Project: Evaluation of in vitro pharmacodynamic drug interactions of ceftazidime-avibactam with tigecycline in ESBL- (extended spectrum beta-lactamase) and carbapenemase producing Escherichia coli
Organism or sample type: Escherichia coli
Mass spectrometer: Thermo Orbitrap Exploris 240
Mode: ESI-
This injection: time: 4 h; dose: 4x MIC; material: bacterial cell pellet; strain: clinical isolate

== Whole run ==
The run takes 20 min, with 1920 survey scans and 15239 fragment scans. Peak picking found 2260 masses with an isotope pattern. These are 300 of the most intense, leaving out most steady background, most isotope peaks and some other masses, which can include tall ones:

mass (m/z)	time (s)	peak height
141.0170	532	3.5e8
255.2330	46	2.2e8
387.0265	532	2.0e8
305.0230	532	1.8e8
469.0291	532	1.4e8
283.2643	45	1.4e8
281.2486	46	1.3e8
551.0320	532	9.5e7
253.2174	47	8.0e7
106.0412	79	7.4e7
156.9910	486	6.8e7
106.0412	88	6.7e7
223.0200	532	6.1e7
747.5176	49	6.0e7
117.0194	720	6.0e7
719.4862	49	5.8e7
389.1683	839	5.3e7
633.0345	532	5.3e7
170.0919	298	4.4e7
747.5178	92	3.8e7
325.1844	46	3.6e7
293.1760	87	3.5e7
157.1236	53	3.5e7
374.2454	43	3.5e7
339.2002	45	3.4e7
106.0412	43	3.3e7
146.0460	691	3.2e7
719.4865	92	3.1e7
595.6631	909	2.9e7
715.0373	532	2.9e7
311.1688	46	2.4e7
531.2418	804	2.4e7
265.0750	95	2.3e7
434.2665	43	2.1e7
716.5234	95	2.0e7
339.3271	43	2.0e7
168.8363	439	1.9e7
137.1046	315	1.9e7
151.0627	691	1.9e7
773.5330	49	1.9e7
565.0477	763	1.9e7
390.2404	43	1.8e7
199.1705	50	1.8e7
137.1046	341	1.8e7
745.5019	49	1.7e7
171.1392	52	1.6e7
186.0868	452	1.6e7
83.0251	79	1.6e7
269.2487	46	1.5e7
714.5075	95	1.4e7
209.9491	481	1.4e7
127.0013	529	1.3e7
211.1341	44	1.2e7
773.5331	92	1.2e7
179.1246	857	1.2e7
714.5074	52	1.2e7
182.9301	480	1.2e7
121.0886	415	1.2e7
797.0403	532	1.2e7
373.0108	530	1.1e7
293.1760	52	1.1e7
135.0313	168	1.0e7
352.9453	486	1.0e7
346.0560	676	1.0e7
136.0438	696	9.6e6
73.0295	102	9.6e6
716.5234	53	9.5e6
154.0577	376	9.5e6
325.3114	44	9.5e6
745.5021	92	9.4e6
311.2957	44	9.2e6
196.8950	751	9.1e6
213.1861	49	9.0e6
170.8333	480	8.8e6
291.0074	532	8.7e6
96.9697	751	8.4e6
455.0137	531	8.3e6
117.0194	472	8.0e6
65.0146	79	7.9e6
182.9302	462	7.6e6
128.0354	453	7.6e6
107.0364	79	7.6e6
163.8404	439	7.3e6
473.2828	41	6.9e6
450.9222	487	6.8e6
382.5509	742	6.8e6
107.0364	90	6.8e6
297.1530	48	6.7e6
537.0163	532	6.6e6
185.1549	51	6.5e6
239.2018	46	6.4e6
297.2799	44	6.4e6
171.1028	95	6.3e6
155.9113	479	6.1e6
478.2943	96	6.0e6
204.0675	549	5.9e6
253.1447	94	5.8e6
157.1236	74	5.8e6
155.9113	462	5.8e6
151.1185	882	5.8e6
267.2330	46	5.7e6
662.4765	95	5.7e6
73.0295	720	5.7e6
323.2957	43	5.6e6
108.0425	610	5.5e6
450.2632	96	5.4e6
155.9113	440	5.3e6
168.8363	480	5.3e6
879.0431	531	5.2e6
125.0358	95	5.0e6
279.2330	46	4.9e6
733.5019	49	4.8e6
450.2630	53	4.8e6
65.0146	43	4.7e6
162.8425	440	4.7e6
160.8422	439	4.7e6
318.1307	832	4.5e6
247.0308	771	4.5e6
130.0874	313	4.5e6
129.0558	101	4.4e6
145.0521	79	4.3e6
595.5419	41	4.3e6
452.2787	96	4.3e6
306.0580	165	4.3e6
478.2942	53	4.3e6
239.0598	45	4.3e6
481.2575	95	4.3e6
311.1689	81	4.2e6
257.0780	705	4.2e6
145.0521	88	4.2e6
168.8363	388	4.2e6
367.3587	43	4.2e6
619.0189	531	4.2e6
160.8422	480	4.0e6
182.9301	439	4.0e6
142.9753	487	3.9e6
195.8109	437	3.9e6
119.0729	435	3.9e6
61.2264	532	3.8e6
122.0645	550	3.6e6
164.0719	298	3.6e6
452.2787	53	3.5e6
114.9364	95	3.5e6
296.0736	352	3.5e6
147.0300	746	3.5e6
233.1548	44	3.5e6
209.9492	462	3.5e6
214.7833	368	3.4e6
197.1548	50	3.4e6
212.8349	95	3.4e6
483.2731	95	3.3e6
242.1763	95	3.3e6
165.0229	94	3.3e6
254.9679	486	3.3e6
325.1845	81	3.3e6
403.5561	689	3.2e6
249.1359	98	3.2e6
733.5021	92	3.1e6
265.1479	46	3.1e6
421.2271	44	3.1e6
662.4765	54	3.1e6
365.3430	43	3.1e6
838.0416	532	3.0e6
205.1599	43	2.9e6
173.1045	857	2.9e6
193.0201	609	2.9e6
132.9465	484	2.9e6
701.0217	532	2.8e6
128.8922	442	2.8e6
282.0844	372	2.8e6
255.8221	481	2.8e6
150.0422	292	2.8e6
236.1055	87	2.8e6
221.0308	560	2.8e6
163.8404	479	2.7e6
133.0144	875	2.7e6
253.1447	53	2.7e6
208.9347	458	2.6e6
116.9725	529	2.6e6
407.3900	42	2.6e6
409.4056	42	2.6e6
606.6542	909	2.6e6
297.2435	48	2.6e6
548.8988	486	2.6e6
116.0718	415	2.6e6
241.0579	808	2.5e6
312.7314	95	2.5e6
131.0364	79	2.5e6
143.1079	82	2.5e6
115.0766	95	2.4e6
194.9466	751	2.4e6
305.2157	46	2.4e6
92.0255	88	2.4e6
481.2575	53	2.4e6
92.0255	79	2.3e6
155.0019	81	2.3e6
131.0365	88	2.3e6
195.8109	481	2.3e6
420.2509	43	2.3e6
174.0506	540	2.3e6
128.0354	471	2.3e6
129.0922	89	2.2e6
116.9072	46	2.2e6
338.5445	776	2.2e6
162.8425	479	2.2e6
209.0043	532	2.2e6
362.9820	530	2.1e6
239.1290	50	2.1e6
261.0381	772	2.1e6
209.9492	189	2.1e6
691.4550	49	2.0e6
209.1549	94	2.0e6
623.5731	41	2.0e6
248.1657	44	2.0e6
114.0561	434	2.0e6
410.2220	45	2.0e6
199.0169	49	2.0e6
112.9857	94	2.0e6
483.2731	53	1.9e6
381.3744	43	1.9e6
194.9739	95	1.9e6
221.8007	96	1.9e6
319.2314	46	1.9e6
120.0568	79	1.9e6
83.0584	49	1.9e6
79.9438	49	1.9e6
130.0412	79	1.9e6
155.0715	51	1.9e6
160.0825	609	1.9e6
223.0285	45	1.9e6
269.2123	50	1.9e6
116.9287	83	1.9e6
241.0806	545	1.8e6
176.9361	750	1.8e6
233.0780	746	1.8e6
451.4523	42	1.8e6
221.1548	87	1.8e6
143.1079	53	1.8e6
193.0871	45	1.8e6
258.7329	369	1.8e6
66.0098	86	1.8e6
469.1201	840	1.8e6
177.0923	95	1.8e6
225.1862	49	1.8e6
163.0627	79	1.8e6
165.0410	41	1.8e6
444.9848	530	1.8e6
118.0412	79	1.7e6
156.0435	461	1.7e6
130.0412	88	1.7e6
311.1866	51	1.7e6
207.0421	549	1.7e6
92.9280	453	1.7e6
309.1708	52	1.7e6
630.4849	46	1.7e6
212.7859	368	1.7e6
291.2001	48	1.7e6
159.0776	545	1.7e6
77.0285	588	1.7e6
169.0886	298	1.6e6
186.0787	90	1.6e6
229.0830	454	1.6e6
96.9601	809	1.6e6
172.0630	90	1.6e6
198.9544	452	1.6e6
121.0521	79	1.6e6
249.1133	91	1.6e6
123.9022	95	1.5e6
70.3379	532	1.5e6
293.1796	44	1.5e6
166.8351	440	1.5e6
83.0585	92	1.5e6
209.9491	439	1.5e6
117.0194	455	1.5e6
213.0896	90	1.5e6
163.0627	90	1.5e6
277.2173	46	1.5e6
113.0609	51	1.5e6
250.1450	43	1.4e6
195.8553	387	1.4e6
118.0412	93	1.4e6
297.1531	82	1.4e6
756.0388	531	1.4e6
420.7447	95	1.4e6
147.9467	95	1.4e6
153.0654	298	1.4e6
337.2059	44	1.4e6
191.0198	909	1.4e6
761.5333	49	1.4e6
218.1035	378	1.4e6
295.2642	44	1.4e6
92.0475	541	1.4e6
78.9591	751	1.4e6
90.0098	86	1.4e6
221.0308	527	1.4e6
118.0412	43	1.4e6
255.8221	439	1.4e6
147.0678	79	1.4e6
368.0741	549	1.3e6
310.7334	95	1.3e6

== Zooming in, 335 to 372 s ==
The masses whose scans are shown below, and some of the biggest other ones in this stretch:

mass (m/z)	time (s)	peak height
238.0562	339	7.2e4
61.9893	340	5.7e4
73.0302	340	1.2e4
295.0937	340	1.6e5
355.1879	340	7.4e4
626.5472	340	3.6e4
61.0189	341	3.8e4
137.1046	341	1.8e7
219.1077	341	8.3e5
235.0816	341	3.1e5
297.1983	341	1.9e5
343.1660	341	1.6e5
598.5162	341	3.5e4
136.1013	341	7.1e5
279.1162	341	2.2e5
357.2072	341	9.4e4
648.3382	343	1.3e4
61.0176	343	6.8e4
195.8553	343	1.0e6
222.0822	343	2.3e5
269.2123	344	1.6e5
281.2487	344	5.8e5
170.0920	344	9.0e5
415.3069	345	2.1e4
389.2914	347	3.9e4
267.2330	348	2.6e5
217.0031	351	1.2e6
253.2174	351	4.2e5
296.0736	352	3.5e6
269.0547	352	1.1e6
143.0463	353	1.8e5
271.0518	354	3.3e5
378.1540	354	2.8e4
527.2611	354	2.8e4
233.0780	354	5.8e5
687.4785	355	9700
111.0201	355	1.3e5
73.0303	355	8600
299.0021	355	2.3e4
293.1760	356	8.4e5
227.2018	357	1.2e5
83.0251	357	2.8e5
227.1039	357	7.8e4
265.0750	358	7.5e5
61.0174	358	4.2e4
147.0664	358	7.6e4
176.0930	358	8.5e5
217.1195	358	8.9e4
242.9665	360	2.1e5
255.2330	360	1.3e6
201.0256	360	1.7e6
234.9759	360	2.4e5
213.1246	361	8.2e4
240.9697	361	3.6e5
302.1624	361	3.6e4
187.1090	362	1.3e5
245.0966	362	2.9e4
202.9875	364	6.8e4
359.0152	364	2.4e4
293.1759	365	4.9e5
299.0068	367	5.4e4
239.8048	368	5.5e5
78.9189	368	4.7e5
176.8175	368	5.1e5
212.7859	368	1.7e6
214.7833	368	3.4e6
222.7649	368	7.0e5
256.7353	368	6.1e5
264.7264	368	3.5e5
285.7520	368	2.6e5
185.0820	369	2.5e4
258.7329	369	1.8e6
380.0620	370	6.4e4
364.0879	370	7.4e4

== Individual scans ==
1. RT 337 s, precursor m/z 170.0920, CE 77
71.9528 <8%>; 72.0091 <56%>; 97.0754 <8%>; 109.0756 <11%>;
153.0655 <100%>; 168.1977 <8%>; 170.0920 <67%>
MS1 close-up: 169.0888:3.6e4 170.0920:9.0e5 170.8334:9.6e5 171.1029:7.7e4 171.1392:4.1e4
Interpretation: Mass differences fit NH3 to 153.0655.

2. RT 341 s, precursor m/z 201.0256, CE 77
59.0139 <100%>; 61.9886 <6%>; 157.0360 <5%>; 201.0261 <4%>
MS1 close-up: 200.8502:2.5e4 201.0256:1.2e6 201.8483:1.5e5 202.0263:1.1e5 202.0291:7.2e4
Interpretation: Tentative formulas, best first: C5H13O4S2-, score 0.14.

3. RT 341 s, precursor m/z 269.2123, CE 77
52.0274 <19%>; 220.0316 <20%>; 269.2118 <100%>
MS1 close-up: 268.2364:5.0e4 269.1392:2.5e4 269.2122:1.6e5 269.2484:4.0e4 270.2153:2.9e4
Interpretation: Composition C16H29O3-; not identified further. This scan alone may not settle the call.

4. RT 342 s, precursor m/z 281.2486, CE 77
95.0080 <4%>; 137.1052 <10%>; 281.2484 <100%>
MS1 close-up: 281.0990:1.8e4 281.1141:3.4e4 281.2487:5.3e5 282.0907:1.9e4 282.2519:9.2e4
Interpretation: Composition C18H33O2-; not identified further. This scan alone may not settle the call.

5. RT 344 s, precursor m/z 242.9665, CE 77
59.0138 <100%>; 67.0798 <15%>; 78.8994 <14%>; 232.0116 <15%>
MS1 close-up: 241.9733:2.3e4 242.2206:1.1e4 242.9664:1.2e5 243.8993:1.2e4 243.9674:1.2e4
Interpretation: Best ion formula, uncertain: C9H8BrO3-. This scan alone may not settle the call.
Fragment ions: 59.0138 C2H3O2-

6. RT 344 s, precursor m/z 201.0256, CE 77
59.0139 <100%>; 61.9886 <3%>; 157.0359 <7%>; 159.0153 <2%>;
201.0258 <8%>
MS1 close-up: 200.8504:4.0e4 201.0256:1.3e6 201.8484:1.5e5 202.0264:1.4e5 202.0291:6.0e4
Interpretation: Tentative formulas, best first: C5H13O4S2-, score 0.09.

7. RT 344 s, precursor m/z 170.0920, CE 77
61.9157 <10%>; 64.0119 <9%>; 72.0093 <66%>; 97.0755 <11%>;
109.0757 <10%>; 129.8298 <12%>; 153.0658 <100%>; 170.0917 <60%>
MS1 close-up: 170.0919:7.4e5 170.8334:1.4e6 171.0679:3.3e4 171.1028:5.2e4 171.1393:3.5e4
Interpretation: Mass differences fit NH3 to 153.0658.

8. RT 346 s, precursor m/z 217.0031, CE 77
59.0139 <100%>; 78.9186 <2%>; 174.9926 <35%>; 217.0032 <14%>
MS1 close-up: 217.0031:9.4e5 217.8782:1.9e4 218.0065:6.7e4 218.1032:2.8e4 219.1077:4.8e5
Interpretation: Ion C4H9O8S-, likely [M+HCOO]- of C3H8O6S; structure open. Another ion of the same compound would help confirm this.
Fragment ions: 217.0032 C4H9O8S- precursor; 174.9926 C2H7O7S- (loss of C2H2O); 59.0139 C2H3O2-

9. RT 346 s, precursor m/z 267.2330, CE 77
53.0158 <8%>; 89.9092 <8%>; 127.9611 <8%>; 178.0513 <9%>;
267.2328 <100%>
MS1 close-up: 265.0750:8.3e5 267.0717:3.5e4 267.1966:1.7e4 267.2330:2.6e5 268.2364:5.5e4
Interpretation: Best ion formula, uncertain: C17H31O2-.

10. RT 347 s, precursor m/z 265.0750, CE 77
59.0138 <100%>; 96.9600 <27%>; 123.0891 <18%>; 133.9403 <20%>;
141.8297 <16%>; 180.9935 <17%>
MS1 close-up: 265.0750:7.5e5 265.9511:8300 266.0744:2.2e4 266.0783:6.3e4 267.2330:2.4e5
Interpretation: Ion C10H17O6S-, likely [M-H]- of C10H18O6S; structure open. This scan alone may not settle the call.
Fragment ions: 96.9600 HO4S-; 59.0138 C2H3O2-

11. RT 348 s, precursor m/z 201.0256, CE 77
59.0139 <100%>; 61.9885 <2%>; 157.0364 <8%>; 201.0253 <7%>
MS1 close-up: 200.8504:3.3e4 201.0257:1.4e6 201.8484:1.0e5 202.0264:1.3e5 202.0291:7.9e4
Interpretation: Tentative formulas, best first: C5H13O4S2-, score 0.11.

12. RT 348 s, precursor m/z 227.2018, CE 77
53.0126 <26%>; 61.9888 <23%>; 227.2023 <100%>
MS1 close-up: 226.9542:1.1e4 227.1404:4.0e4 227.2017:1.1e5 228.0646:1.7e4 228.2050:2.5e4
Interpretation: Composition C14H27O2-; not identified further. This scan alone may not settle the call.

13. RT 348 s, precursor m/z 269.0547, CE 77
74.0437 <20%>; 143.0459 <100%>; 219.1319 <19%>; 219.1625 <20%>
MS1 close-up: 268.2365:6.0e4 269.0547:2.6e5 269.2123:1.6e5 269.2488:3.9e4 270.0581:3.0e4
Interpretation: Composition C8H14ClN2O6-; not identified further. Another ion of the same compound would help confirm this.
Fragment ions: 143.0459 C5H7N2O3-

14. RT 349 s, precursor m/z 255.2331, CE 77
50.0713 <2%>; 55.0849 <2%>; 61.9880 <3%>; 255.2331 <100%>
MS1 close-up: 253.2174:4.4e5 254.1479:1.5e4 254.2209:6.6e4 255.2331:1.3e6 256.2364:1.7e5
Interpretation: Composition C16H31O2-; not identified further.

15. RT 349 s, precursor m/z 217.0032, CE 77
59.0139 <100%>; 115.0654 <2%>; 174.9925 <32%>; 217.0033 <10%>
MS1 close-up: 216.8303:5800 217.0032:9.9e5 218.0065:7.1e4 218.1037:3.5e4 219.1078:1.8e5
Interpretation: Best ion formula, uncertain: C4H9O8S-. Another ion of the same compound would help confirm this.
Fragment ions: 217.0033 C4H9O8S- precursor; 174.9925 C2H7O7S- (loss of C2H2O); 59.0139 C2H3O2-

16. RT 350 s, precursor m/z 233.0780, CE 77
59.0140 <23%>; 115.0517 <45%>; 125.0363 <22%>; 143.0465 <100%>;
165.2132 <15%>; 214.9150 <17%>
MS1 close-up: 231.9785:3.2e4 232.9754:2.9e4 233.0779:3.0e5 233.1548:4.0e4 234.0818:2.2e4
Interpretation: Appears at about the same time as scan 13, and the two masses fit one molecule, C8H14N2O6, as [M+Cl]- there and [M-H]- here. So this ion is probably C8H13N2O6-.
Fragment ions: 143.0465 C5H7N2O3- (loss of C3H6O3); 125.0363 C5H5N2O2-; 115.0517 C4H7N2O2-; 59.0140 C2H3O2-

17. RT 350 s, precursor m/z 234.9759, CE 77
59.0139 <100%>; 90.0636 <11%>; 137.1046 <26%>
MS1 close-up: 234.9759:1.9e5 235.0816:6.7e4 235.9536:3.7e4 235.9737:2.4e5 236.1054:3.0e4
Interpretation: Reads as inorganic or metal-containing ion. This scan alone may not settle the call.

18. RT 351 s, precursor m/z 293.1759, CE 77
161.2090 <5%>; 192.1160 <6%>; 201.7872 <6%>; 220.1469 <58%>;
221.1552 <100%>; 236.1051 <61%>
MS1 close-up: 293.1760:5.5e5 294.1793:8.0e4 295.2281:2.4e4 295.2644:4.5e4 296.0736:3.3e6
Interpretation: Formula only (level 4): ion C17H25O4-; adduct uncertain.
Fragment ions: 236.1051 C13H16O4-•; 221.1552 C14H21O2- (loss of C3H4O2); 220.1469 C14H20O2-•

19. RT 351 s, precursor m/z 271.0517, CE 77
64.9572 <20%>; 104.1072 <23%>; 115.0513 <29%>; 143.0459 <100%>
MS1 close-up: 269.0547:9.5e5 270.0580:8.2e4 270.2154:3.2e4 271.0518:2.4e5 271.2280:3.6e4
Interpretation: Ion C8H14ClN2O6-, likely [M+Cl]- of C8H14N2O6; structure open. The selected precursor is its M+2 isotope peak.

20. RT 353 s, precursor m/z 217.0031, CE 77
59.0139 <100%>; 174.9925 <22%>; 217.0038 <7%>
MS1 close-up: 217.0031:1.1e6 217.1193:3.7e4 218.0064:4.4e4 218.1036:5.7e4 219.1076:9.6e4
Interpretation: Best ion formula, uncertain: C4H9O8S-. Another ion of the same compound would help confirm this.
Fragment ions: 217.0038 C4H9O8S- precursor; 174.9925 C2H7O7S- (loss of C2H2O); 59.0139 C2H3O2-

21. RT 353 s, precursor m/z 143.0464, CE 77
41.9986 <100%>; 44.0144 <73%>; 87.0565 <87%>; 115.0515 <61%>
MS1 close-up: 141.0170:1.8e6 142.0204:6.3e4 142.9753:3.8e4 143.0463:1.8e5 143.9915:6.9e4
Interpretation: Ion C5H7N2O3-, likely [M-H]- of C5H8N2O3; structure open.
Fragment ions: 115.0515 C4H7N2O2- (loss of CO); 87.0565 C3H7N2O- (loss of C2O2); 44.0144 CH2NO- (loss of C4H5NO2); 41.9986 CNO-
Structure candidates for C5H8N2O3 [M-H]-, most likely first: 0.13 3-hydroxy-6-methylpiperazine-2,5-dione, CC1NC(=O)C(O)NC1=O; 0.09 2-(oxaldehydoylamino)propanamide, CC(NC(=O)C=O)C(N)=O; 0.78 other

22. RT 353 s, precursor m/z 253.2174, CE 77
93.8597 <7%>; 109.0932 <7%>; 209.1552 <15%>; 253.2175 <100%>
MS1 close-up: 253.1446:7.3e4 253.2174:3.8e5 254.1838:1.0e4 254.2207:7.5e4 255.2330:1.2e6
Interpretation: Ion C16H29O2-, likely [M-H]- of C16H30O2; structure open.
Fragment ions: 253.2175 C16H29O2- precursor; 209.1552 C13H21O2- (loss of C3H8)

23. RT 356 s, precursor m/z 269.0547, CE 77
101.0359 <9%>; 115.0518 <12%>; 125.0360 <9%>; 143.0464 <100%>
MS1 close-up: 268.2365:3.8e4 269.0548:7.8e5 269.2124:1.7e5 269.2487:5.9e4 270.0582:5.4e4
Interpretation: Composition C8H14ClN2O6-; not identified further. Another ion of the same compound would help confirm this.
Fragment ions: 143.0464 C5H7N2O3-; 125.0360 C5H5N2O2-; 115.0518 C4H7N2O2-; 101.0359 C3H5N2O2-

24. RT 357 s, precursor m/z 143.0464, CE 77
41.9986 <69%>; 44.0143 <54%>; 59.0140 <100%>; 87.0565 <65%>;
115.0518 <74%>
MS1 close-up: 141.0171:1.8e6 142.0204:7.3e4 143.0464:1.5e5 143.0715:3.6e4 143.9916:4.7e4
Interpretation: Elutes with scan 23, whose fragments include this mass, so it may be a piece formed before the scan. Without that clue: Composition C5H7N2O3-; not identified further.
Fragment ions: 115.0518 C4H7N2O2- (loss of CO); 87.0565 C3H7N2O- (loss of C2O2); 59.0140 C2H3O2- (loss of C3H4N2O); 44.0143 CH2NO- (loss of C4H5NO2); 41.9986 CNO-

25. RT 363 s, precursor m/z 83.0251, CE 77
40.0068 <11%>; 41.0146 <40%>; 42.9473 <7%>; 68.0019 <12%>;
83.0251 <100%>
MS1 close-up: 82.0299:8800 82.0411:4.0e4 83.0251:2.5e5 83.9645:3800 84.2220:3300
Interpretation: Ion C3H3N2O-, likely [M-H]- of C3H4N2O; structure open.
Fragment ions: 83.0251 C3H3N2O- precursor; 68.0019 C2N2O-•
Structure candidates for C3H4N2O [M-H]-, most likely first: 0.43 N-cyanoacetamide, CC(=O)NC#N; 0.57 other

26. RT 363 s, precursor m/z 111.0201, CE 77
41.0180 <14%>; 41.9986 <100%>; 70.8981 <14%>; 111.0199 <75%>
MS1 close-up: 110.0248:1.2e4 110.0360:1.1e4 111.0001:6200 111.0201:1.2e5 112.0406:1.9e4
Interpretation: Composition C4H3N2O2-; not identified further.
Fragment ions: 111.0199 C4H3N2O2- precursor; 41.9986 CNO- (loss of C3H3NO)

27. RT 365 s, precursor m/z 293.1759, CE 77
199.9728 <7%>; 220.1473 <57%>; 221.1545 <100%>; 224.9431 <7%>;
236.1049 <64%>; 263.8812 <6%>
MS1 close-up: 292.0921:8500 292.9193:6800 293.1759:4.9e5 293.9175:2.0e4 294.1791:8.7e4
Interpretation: Formula only (level 4): ion C17H25O4-; adduct uncertain.
Fragment ions: 236.1049 C13H16O4-•; 221.1545 C14H21O2- (loss of C3H4O2); 220.1473 C14H20O2-•

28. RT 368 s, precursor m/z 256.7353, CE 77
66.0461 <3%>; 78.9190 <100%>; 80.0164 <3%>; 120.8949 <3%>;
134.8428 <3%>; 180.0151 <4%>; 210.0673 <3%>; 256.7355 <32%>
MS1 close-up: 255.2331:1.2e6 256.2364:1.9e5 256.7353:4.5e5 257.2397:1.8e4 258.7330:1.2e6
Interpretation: Reads as inorganic or metal-containing ion.

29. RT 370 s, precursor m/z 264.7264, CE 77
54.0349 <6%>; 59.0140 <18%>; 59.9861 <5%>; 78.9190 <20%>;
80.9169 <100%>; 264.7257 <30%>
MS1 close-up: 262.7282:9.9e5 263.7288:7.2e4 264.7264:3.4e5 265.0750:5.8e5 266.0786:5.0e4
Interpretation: Not annotated. The spectrum may be mixed.

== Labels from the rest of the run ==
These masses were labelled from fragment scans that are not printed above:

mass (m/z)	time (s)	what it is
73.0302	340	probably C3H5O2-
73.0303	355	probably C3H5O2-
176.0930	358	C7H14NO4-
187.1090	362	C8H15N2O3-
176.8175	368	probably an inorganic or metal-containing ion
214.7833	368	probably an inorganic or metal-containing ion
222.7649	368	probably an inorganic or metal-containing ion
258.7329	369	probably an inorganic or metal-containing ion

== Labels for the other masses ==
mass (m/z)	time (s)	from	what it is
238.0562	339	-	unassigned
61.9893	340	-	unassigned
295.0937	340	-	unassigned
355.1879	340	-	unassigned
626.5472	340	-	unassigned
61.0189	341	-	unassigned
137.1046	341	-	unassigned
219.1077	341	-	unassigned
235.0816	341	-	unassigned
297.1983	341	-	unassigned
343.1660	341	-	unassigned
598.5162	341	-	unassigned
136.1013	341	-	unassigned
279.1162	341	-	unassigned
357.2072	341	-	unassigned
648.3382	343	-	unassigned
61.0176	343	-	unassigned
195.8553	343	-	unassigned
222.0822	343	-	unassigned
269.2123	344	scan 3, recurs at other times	probably C16H29O3- (perhaps background, or a peak's tail)
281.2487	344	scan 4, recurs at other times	probably C18H33O2- (perhaps background, or a peak's tail)
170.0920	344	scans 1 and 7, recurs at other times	unassigned (perhaps background, or a peak's tail)
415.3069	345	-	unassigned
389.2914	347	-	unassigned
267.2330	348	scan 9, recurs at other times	tentatively C17H31O2- (perhaps background, or a peak's tail)
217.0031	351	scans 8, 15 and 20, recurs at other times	probably C3H8O6S [M+HCOO]- (perhaps background, or a peak's tail)
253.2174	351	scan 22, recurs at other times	probably C16H30O2 [M-H]- (perhaps background, or a peak's tail)
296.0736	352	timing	probably [M+NO3]- of the molecule that gives 269.0547 (C8H14N2O6)
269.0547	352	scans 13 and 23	probably C8H14ClN2O6-, which with 233.0780 and 296.0736 fits [M+Cl]- of C8H14N2O6
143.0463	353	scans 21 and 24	probably C5H8N2O3 [M-H]-
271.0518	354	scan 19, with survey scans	probably an isotope peak of 269.0547
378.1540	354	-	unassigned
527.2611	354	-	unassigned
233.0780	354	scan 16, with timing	probably [M-H]- of the molecule that gives 269.0547 (C8H14N2O6)
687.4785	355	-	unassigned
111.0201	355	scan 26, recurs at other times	C4H3N2O2- (perhaps background, or a peak's tail)
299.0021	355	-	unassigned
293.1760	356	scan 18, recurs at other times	C17H25O4- (perhaps background, or a peak's tail)
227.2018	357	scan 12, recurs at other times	probably C14H27O2- (perhaps background, or a peak's tail)
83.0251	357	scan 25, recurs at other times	probably C3H4N2O [M-H]- (perhaps background, or a peak's tail)
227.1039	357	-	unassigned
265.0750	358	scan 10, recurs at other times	probably C10H18O6S [M-H]- (perhaps background, or a peak's tail)
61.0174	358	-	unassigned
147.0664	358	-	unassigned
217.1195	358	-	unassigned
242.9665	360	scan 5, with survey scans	probably an isotope peak of 240.9697, and not the ion that its scan alone suggests
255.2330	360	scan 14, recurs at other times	probably C16H31O2- (perhaps background, or a peak's tail)
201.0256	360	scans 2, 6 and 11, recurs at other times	unassigned (perhaps background, or a peak's tail)
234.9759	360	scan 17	probably an inorganic or metal-containing ion
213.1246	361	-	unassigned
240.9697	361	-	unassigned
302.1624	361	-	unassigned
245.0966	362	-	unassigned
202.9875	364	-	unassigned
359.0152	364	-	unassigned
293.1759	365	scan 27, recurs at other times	C17H25O4- (perhaps background, or a peak's tail)
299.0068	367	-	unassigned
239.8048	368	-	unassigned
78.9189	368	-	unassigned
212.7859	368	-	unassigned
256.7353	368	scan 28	probably an inorganic or metal-containing ion
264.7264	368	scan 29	unassigned
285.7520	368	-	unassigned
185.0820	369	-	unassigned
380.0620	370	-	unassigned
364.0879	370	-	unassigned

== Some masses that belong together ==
- At 352 s, 3 masses probably come from one molecule, C8H14N2O6: 269.0547 [M+Cl]-, 233.0780 [M-H]- and 296.0736 [M+NO3]-.